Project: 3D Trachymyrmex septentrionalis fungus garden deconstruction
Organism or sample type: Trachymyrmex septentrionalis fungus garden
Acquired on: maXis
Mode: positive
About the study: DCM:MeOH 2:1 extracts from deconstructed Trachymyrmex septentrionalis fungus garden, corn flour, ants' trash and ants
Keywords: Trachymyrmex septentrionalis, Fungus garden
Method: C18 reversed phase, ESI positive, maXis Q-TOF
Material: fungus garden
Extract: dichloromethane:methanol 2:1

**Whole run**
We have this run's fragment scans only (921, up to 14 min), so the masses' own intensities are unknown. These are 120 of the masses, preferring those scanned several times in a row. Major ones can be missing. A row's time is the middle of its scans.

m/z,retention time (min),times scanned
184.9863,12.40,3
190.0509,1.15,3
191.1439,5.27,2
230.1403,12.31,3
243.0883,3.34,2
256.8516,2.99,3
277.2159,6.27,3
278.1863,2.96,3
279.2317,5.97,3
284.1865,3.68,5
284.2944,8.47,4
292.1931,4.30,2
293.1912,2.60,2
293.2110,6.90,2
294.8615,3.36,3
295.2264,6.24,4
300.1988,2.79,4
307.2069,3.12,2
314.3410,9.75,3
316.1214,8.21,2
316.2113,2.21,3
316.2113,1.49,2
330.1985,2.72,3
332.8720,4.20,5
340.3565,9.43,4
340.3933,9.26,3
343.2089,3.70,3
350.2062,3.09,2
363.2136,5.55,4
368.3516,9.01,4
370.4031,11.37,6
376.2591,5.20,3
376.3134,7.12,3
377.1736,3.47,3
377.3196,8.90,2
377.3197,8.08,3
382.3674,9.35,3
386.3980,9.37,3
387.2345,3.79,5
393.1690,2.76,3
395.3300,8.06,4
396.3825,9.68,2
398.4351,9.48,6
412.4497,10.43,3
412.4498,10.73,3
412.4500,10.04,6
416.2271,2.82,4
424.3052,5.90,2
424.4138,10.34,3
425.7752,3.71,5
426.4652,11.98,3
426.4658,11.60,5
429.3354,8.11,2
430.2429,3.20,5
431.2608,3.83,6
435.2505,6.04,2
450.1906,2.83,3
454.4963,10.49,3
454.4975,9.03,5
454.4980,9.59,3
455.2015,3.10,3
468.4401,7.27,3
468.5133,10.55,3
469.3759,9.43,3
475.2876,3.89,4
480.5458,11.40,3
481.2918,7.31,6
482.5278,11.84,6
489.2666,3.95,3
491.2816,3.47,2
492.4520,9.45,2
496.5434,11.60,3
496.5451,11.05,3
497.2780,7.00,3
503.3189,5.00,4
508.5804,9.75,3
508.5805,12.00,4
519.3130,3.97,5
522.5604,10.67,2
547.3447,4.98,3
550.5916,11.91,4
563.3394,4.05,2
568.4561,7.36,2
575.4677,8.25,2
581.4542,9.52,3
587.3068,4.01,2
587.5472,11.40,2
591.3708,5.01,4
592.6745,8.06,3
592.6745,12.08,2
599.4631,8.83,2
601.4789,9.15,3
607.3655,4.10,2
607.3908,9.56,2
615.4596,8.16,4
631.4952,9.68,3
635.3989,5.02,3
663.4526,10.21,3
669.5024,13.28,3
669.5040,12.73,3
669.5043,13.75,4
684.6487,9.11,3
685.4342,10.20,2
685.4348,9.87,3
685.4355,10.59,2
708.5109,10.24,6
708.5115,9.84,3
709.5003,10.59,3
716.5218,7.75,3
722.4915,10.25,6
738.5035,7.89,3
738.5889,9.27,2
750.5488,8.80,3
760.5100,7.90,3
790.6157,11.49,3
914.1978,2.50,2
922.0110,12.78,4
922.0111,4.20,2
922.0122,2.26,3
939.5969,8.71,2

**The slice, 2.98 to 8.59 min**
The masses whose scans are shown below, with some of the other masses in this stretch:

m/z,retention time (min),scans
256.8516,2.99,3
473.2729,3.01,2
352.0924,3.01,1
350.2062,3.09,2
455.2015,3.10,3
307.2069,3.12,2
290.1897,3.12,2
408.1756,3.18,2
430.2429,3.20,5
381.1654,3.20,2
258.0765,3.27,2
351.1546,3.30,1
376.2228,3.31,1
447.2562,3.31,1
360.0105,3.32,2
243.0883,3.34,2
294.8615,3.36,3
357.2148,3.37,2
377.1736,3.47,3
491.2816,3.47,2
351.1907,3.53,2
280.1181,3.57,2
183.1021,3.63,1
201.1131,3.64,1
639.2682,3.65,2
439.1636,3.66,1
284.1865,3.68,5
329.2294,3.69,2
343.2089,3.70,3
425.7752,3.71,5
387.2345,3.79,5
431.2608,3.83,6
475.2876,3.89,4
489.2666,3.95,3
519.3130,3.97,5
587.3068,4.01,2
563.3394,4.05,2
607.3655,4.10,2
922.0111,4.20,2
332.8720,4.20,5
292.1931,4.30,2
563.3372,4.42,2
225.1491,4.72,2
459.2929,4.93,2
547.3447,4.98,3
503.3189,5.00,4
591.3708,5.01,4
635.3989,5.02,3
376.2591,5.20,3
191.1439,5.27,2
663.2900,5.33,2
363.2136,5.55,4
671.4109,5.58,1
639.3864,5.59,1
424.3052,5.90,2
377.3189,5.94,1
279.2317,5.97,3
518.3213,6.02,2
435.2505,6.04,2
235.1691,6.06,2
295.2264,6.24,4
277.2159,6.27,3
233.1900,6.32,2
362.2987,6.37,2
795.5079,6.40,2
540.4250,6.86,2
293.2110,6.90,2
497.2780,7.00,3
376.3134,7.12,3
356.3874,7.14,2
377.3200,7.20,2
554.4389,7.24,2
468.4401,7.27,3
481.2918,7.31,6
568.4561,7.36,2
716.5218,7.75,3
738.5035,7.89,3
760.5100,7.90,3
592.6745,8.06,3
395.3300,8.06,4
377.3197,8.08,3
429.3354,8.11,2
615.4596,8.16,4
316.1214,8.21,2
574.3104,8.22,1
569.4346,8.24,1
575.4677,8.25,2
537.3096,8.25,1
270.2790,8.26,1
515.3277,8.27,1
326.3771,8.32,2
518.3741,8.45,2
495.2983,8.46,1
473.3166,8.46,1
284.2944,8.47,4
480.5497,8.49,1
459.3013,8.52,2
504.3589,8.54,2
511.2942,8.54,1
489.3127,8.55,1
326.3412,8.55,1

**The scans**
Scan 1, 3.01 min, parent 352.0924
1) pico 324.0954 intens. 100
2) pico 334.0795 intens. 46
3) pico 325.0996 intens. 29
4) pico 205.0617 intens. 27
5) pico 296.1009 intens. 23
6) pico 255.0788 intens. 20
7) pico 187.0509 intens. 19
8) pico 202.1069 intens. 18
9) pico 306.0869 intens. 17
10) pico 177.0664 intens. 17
Likely formula C18H13N3O5 ([M+H]+, ion C18H14N3O5+).

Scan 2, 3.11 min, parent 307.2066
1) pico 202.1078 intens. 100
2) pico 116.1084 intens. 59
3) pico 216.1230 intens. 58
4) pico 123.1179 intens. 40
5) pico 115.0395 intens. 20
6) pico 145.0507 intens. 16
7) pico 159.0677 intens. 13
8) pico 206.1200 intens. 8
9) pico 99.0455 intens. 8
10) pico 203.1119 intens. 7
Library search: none. No formula scored well. Small ions: 123.1179 C9H15+, 116.1084 C6H14NO+, 99.0455 C5H7O2+.

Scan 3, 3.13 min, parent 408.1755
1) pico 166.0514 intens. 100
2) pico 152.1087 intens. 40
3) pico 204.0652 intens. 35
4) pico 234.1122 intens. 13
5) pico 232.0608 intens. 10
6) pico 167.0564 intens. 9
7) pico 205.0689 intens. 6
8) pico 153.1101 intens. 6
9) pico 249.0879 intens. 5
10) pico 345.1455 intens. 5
Ion formula probably C19H26N3O7+. (p = 0.60).
Annotated peaks: 166.0514 C8H8NO3+; 204.0652 C11H10NO3+; 232.0608 C12H10NO4+ (loss of C7H16N2O3); 234.1122 C13H16NO3+ (loss of C6H10N2O4); 249.0879 C12H13N2O4+ (loss of C7H13NO3); 345.1455 C18H21N2O5+ (loss of CH5NO2)

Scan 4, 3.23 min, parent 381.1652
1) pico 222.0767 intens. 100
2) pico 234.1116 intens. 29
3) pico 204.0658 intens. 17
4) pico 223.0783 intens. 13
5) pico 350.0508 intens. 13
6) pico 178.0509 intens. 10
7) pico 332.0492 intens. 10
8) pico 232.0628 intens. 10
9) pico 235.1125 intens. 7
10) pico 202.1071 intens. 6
Likely formula C18H24N2O7 ([M+H]+, ion C18H25N2O7+). (p = 0.75). Likely class: Carboxylic acids and derivatives. This scan alone may not settle the call.
Annotated peaks: 178.0509 C9H8NO3+; 202.1071 C9H16NO4+ (loss of C9H9NO3); 204.0658 C11H10NO3+ (loss of C7H15NO4); 222.0767 C11H12NO4+ (loss of C7H13NO3); 232.0628 C12H10NO4+ (loss of C6H15NO3)

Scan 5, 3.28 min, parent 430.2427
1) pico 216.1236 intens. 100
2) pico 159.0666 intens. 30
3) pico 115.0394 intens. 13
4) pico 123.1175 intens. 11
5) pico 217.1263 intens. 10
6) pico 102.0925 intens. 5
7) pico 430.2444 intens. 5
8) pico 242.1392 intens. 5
[M+H]+ of C21H35NO8, probably COC(=O)CCC(=O)OCCN1C(C)(C)CC(OC(=O)CCC(=O)OC)CC1(C)C. (p = 0.78). Likely class: Carboxylic acids and derivatives.
Annotated peaks: 102.0925 C5H12NO+; 115.0394 C5H7O3+ (*C(=O)CCC(=O)OC); 123.1175 C9H15+; 159.0666 C7H11O4+ (*CCOC(=O)CCC(=O)OC); 216.1236 C10H18NO4+; 242.1392 C12H20NO4+ (loss of C9H16O4); 430.2444 precursor
Chance of each structure for C21H35NO8 [M+H]+: COC(=O)CCC(=O)OCCN1C(C)(C)CC(OC(=O)CCC(=O)OC)CC1(C)C (0.78); none of these (0.22)

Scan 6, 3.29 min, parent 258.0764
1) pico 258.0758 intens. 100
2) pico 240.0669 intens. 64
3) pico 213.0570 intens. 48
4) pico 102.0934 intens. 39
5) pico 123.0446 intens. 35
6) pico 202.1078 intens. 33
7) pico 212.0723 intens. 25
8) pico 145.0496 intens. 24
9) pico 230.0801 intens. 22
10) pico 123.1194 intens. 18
Ion formula probably C14H12NO4+. This scan alone may not settle the call.

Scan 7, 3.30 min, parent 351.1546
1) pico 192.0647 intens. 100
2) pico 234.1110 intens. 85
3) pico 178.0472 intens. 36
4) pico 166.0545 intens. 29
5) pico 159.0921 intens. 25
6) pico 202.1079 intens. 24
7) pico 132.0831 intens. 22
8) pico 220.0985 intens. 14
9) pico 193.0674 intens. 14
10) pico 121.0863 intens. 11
Ion formula probably C17H23N2O6+. (p = 0.58).
Annotated peaks: 121.0863 C5H13O3+; 159.0921 C10H11N2+ (loss of C7H12O6); 202.1079 C9H16NO4+ (loss of C8H7NO2); 220.0985 C12H14NO3+ (loss of C5H9NO3)

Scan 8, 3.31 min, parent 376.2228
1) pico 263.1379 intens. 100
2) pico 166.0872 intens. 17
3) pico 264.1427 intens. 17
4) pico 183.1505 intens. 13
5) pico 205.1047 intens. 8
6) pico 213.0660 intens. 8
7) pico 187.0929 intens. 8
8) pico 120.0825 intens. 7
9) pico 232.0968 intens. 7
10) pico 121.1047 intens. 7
Ion formula probably C20H30N3O4+. This scan alone may not settle the call.

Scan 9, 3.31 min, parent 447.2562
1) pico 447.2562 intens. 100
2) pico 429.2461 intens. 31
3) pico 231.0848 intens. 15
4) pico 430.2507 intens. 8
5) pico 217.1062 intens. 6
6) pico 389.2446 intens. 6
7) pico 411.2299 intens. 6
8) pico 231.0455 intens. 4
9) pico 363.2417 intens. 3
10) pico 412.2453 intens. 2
Likely formula C20H40O9 ([M+Na]+, ion C20H40NaO9+). This scan alone may not settle the call. (p = 0.76).
Annotated peaks: 217.1062 C8H18NaO5+; 231.0848 C8H16NaO6+; 429.2461 C20H38NaO8+ (loss of H2O); 447.2562 precursor

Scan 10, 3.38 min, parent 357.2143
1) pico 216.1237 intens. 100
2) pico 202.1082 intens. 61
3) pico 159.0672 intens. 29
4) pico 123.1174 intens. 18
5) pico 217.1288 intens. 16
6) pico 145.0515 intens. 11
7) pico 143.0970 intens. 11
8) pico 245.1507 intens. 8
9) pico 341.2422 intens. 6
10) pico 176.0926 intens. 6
Reads as magnesium adduct ion (MgC17H34N2O2Cl+). (p = 0.51)

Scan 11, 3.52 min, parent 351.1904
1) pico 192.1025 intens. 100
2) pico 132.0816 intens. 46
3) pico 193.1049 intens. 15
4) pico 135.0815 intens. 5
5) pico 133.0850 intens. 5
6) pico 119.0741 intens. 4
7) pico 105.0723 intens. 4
[M+H]+ of C18H26N2O5; a weak lead is CC(C)CC(NC(=O)C(Cc1ccccc1)NCCC(=O)O)C(=O)O or something close to it. (p = 0.50). Likely class: Carboxylic acids and derivatives.
Annotated peaks: 132.0816 C9H10N+; 135.0815 C9H11O+; 192.1025 C11H14NO2+ (loss of C7H13NO3)
Chance of each structure for C18H26N2O5 [M+H]+: CC(C)CC(NC(=O)C(Cc1ccccc1)NCCC(=O)O)C(=O)O (0.37); none of these (0.63)

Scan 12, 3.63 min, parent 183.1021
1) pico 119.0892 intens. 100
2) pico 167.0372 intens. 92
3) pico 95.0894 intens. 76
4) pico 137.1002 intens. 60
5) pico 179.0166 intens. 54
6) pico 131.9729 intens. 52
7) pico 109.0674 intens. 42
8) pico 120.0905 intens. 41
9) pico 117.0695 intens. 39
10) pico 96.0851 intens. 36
Ion formula probably C10H15O3+. Much of the strong signal is not assigned to this ion.

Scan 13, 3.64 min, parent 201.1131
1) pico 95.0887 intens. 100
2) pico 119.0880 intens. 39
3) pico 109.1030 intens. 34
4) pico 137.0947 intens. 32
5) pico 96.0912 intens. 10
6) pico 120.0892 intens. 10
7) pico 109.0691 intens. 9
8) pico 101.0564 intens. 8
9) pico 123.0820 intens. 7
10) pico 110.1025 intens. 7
Ion formula probably C10H17O4+. This scan alone may not settle the call. Much of the strong signal is not assigned to this ion.

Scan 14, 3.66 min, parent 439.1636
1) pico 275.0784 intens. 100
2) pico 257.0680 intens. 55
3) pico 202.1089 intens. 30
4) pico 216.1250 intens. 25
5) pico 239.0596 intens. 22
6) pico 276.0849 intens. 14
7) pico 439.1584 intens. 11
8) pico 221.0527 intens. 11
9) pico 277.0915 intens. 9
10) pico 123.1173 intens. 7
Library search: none. Ranked ion formulas (unconfirmed): C19H27N4O6S+, score 0.11. Small ions: 123.1173 C9H15+.

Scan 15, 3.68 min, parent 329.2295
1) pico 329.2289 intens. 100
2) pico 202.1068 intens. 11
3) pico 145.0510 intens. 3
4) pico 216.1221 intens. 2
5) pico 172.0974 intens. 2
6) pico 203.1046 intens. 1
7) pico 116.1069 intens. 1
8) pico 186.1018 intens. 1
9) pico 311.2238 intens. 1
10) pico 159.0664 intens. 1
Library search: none. No formula scored well.

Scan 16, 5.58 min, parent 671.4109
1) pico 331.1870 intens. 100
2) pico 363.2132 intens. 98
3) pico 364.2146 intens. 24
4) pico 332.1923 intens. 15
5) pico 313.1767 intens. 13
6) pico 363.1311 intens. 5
Ion formula probably C37H60NaO9+. (p = 0.61).
Annotated peaks: 313.1767 C18H26NaO3+; 331.1870 C18H28NaO4+

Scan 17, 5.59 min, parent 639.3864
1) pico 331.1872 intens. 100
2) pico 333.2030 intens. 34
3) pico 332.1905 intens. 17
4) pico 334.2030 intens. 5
Ion formula probably C36H56NaO8+. This scan alone may not settle the call. (p = 0.83).
Annotated peaks: 331.1872 C18H28NaO4+; 333.2030 C18H30NaO4+

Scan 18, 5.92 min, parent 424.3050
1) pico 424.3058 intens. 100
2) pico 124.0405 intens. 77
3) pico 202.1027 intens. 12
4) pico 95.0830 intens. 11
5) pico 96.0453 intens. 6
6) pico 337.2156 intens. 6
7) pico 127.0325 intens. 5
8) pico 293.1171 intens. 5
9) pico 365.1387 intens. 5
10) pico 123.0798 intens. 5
Likely formula C24H41NO5 ([M+H]+, ion C24H42NO5+). (p = 0.77).
Annotated peaks: 96.0453 C5H6NO+; 123.0798 C8H11O+; 124.0405 C6H6NO2+; 424.3058 precursor
Chance of each structure for C24H41NO5 [M+H]+: 2-[2-(2,5-dioxopyrrol-1-yl)ethoxy]ethyl hexadecanoate, CCCCCCCCCCCCCCCC(=O)OCCOCCN1C(=O)C=CC1=O (0.20); none of these (0.80)

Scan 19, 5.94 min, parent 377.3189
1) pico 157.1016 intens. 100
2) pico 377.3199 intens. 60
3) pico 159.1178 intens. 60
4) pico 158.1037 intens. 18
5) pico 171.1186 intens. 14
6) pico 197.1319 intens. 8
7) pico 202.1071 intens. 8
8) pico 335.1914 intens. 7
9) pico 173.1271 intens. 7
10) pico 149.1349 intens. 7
Ion formula probably C28H41+. (p = 0.69).
Annotated peaks: 157.1016 C12H13+; 159.1178 C12H15+; 171.1186 C13H15+; 197.1319 C15H17+ (loss of C13H24); 377.3199 precursor

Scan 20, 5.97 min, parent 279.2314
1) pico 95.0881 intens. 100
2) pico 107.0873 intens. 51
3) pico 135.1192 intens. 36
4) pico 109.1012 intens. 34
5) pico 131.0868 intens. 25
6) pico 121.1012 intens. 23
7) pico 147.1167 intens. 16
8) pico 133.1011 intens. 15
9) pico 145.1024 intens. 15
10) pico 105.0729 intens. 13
Composition C18H31O2+; not identified further. This scan alone may not settle the call. Much of the strong signal is not assigned to this ion.

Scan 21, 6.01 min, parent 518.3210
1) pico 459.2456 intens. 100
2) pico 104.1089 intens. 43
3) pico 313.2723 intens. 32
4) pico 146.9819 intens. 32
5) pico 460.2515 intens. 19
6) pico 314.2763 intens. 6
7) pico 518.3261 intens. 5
Composition C24H50NNaO7P+; not identified further. This scan alone may not settle the call.

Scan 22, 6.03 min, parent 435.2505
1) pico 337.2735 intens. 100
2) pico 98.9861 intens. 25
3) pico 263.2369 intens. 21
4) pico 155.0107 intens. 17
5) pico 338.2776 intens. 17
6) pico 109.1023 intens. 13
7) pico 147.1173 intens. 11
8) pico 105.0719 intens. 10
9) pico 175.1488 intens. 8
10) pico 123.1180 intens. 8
A weak lead: LPA 18:2, C21H39O7P, [M+H]+. (p = 0.57).
Annotated peaks: 109.1023 C8H13+; 123.1180 C9H15+; 147.1173 C11H15+; 155.0107 C3H8O5P+; 175.1488 C13H19+; 263.2369 C18H31O+ (loss of C3H9O6P); 337.2735 C21H37O3+ (loss of H3PO4)

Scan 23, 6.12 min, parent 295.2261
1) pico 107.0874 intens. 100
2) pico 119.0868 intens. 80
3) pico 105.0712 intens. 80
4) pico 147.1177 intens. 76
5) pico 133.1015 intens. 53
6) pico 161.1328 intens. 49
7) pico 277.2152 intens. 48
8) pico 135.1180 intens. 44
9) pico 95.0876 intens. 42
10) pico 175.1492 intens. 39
Composition C18H31O3+; not identified further. (p = 1.00).
Annotated peaks: 105.0712 C8H9+ (loss of C10H22O3); 119.0868 C9H11+ (loss of C9H20O3); 133.1015 C10H13+ (loss of C8H18O3); 135.1180 C10H15+ (loss of C8H16O3); 147.1177 C11H15+ (loss of C7H16O3); 161.1328 C12H17+ (loss of C6H14O3); 175.1492 C13H19+ (loss of C5H12O3)

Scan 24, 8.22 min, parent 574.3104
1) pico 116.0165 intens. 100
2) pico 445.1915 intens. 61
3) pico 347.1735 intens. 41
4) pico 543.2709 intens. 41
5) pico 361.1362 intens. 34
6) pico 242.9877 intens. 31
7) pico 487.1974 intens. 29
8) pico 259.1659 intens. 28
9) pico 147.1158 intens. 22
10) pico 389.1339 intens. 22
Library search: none. No formula scored well. Losses from the precursor: CH5N to 543.2709.

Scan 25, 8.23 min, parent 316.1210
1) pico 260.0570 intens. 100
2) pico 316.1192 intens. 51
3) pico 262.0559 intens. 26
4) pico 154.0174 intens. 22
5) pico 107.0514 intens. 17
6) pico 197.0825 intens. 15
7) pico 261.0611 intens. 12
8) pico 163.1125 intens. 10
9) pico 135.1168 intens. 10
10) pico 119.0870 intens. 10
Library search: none. No formula scored well. Small ions: 135.1168 C10H15+, 119.0870 C9H11+.

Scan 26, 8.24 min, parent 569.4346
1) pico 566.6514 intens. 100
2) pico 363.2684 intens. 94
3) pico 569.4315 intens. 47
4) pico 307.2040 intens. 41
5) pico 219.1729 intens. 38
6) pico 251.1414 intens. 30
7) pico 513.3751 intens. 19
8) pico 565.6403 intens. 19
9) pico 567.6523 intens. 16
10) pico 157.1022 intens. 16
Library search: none. No formula scored well. Losses from the precursor: C4H8 to 513.3751. Small ions: 157.1022 C12H13+.

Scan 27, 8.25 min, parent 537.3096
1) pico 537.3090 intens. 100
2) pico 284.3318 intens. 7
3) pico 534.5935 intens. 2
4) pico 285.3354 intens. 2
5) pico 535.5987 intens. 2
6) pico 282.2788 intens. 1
Ion formula probably C31H47NaO4P+. Another ion of the same compound would help confirm this.

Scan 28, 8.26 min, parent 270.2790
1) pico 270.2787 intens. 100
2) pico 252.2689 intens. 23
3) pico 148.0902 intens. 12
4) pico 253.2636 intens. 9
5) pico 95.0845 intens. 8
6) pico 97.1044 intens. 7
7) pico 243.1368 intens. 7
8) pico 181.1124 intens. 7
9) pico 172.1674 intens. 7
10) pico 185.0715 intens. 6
Likely formula C17H35NO ([M+H]+, ion C17H36NO+).

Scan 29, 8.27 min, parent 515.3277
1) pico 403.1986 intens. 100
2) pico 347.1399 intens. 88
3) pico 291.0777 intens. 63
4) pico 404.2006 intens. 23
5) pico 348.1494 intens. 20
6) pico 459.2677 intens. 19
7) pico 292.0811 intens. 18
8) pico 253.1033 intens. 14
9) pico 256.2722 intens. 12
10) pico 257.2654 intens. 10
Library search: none. No formula scored well. Losses from the precursor: C4H8 to 459.2677.

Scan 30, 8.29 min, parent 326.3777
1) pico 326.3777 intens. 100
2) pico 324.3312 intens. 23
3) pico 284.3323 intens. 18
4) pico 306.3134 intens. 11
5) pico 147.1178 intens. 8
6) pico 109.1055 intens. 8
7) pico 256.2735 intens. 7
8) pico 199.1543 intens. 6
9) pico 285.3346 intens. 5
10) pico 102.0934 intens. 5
Composition C22H48N+; not identified further. This scan alone may not settle the call.

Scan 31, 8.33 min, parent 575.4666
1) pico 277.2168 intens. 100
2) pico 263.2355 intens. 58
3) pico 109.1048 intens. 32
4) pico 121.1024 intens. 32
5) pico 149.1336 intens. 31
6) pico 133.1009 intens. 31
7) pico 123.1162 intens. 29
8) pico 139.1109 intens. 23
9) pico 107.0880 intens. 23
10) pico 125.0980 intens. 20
Ion formula probably C36H63O5+. This scan alone may not settle the call. (p = 0.77).
Annotated peaks: 121.1024 C9H13+; 123.1162 C9H15+; 133.1009 C10H13+; 149.1336 C11H17+; 277.2168 C18H29O2+

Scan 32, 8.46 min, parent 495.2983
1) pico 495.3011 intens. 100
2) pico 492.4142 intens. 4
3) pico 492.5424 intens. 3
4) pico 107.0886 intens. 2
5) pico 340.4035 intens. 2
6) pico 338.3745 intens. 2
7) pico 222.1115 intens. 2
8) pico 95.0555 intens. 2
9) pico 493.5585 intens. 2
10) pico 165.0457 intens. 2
Composition C29H45NaO3P+; not identified further. Another ion of the same compound would help confirm this.

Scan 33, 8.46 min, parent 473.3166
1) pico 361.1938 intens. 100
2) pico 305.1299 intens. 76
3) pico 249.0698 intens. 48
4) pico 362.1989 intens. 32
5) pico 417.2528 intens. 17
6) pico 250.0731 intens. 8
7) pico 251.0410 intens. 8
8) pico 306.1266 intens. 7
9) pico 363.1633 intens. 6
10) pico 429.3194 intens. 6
Likely formula C29H45O3P ([M+H]+, ion C29H46O3P+). (p = 0.85). Likely class: Benzene and substituted derivatives. This scan alone may not settle the call.
Annotated peaks: 305.1299 C17H22O3P+ (loss of C12H24); 361.1938 C21H30O3P+ (loss of C8H16)
Chance of each structure for C29H45O3P [M+H]+: bis(2,4-ditert-butylphenyl) methyl phosphite, COP(Oc1ccc(C(C)(C)C)cc1C(C)(C)C)Oc1ccc(C(C)(C)C)cc1C(C)(C)C (0.24); CC(C)(C)c1ccc(OP(C)(=O)Oc2ccc(C(C)(C)C)cc2C(C)(C)C)c(C(C)(C)C)c1 (0.07); Cc1cc(C(C)(C)C)c(OP(O)Oc2ccc(C(C)(C)C)cc2C(C)(C)C)c(C(C)(C)C)c1 (0.03); none of these (0.66)

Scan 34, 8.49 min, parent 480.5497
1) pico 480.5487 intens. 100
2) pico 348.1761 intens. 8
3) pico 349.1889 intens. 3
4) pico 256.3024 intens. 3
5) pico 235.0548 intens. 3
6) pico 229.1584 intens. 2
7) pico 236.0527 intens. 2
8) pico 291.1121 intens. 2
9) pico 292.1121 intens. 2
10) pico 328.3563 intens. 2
Ion formula probably C33H70N+.

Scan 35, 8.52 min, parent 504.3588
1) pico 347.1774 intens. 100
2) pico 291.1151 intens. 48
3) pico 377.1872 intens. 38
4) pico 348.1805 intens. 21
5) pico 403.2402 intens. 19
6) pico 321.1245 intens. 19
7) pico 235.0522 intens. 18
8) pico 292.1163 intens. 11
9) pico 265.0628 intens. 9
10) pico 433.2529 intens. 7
Tentatively bis(2,4-ditert-butylphenyl) ethyl phosphite, CCOP(Oc1ccc(C(C)(C)C)cc1C(C)(C)C)Oc1ccc(C(C)(C)C)cc1C(C)(C)C (C30H47O3P, [M+NH4]+). This scan alone may not settle the call. (p = 0.58).
Annotated peaks: 235.0522 C12H12O3P+; 291.1151 C16H20O3P+; 347.1774 C20H28O3P+ (loss of C10H23N); 403.2402 C24H36O3P+ (loss of C6H15N)
Chance of each structure for C30H47O3P [M+NH4]+: bis(2,4-ditert-butylphenyl) ethyl phosphite, CCOP(Oc1ccc(C(C)(C)C)cc1C(C)(C)C)Oc1ccc(C(C)(C)C)cc1C(C)(C)C (0.58); none of these (0.42)

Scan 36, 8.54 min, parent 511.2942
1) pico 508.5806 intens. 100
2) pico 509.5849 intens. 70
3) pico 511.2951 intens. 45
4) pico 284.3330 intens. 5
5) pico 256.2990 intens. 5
Composition C29H45NaO4P+; not identified further. Another ion of the same compound would help confirm this. Much of the strong signal is not assigned to this ion.

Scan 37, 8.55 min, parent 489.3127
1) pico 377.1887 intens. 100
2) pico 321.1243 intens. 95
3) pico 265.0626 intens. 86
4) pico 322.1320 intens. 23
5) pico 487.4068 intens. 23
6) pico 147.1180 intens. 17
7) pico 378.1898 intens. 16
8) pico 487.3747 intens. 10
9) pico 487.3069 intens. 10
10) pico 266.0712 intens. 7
Ion formula probably C29H46O4P+. (p = 0.60).
Annotated peaks: 147.1180 C11H15+; 265.0626 C13H14O4P+; 321.1243 C17H22O4P+ (loss of C12H24); 322.1320 C17H23O4P+•; 377.1887 C21H30O4P+ (loss of C8H16)

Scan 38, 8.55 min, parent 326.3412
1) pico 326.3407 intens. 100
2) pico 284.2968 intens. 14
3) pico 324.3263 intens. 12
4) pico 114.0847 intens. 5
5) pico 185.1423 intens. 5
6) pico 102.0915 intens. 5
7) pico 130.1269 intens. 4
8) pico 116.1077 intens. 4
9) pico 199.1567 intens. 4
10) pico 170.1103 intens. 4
Ion formula probably C21H44NO+.

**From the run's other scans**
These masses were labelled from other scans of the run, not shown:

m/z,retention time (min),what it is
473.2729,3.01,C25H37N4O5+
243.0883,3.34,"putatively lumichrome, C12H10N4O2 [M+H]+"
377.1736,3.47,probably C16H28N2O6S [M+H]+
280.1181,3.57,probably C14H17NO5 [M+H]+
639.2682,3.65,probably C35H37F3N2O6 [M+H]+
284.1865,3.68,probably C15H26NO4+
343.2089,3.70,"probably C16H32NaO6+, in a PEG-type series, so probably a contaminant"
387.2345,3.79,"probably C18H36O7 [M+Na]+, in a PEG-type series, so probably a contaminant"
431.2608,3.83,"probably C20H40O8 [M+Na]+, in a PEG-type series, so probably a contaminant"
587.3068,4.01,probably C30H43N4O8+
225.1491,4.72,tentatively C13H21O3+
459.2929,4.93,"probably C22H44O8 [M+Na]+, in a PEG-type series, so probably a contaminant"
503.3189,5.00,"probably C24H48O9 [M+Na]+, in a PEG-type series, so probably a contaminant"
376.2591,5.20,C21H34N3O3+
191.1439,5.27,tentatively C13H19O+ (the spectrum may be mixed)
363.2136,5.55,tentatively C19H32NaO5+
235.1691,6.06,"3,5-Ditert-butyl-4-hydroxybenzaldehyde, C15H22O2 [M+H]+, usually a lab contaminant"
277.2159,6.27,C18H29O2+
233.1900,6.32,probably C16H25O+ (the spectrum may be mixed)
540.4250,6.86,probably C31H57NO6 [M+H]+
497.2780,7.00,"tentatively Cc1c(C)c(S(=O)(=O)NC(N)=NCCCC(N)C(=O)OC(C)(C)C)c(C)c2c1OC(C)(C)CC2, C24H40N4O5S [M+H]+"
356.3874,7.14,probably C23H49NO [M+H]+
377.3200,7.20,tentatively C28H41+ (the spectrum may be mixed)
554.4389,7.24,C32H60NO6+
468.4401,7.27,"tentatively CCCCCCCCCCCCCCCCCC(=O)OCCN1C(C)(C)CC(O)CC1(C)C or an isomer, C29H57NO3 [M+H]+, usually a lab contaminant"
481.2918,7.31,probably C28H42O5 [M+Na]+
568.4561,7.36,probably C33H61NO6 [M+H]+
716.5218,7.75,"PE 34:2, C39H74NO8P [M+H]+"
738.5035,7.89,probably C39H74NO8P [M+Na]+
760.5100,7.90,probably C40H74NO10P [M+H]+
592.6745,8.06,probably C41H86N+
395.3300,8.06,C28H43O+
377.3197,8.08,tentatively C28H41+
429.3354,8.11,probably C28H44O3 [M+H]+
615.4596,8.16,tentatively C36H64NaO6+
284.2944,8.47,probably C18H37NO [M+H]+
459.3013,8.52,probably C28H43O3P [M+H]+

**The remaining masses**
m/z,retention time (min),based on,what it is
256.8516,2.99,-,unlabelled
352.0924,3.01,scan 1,probably C18H13N3O5 [M+H]+
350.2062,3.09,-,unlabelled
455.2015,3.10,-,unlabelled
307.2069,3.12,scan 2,unlabelled
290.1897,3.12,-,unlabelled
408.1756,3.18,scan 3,tentatively C19H26N3O7+
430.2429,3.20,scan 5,"likely COC(=O)CCC(=O)OCCN1C(C)(C)CC(OC(=O)CCC(=O)OC)CC1(C)C, C21H35NO8 [M+H]+, usually a lab contaminant"
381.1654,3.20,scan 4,probably C18H24N2O7 [M+H]+
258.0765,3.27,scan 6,tentatively C14H12NO4+
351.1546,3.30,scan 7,tentatively C17H23N2O6+
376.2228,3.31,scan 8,tentatively C20H30N3O4+
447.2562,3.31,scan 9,probably C20H40O9 [M+Na]+
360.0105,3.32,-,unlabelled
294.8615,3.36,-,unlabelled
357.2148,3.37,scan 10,probably a magnesium adduct ion
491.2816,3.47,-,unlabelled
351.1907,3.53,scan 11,"tentatively CC(C)CC(NC(=O)C(Cc1ccccc1)NCCC(=O)O)C(=O)O or an isomer, C18H26N2O5 [M+H]+"
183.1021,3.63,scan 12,tentatively C10H15O3+ (the spectrum may be mixed)
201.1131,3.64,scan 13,tentatively C10H17O4+ (the spectrum may be mixed)
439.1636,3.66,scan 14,unlabelled
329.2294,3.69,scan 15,unlabelled
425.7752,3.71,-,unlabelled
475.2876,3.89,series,"probably a PEG-type polymer or detergent, in a series 44.026 Da apart in neutral mass"
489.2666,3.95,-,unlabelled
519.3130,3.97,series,"probably a PEG-type polymer or detergent, in a series 44.026 Da apart in neutral mass"
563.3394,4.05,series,"probably a PEG-type polymer or detergent, in a series 44.026 Da apart in neutral mass"
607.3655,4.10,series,"probably a PEG-type polymer or detergent, in a series 44.026 Da apart in neutral mass"
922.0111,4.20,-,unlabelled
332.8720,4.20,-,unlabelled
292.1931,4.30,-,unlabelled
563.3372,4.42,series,"probably a PEG-type polymer or detergent, in a series 44.026 Da apart in neutral mass"
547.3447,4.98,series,"probably a PEG-type polymer or detergent, in a series 44.026 Da apart in neutral mass"
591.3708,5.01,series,"probably a PEG-type polymer or detergent, in a series 44.026 Da apart in neutral mass"
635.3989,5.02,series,"probably a PEG-type polymer or detergent, in a series 44.026 Da apart in neutral mass"
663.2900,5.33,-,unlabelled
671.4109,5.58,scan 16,tentatively C37H60NaO9+
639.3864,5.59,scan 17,tentatively C36H56NaO8+
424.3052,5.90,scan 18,probably C24H41NO5 [M+H]+
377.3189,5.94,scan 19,tentatively C28H41+
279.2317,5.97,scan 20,probably C18H31O2+ (the spectrum may be mixed)
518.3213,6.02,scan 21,probably C24H50NNaO7P+
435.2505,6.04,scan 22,"tentatively LPA 18:2, C21H39O7P [M+H]+"
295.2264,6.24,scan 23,C18H31O3+
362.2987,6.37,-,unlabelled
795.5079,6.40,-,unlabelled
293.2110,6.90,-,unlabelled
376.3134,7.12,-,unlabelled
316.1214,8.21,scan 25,unlabelled
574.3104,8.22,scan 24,unlabelled
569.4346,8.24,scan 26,unlabelled
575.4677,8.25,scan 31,tentatively C36H63O5+
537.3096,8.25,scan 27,tentatively C31H47NaO4P+
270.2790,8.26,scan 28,probably C17H35NO [M+H]+
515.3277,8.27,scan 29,unlabelled
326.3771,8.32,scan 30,probably C22H48N+
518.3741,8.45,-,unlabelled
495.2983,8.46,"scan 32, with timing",probably [M+Na]+ of the molecule that gives 473.3166 (C29H45O3P)
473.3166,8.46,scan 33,probably C29H45O3P [M+H]+
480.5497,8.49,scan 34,tentatively C33H70N+
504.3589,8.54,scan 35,"tentatively bis(2,4-ditert-butylphenyl) ethyl phosphite, C30H47O3P [M+NH4]+, usually a lab contaminant"
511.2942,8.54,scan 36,probably C29H45NaO4P+ (the spectrum may be mixed)
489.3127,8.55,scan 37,tentatively C29H46O4P+
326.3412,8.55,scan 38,tentatively C21H44NO+

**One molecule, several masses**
- At 8.46 min, 2 masses probably come from one molecule, C29H45O3P: 473.3166 [M+H]+ and 495.2983 [M+Na]+.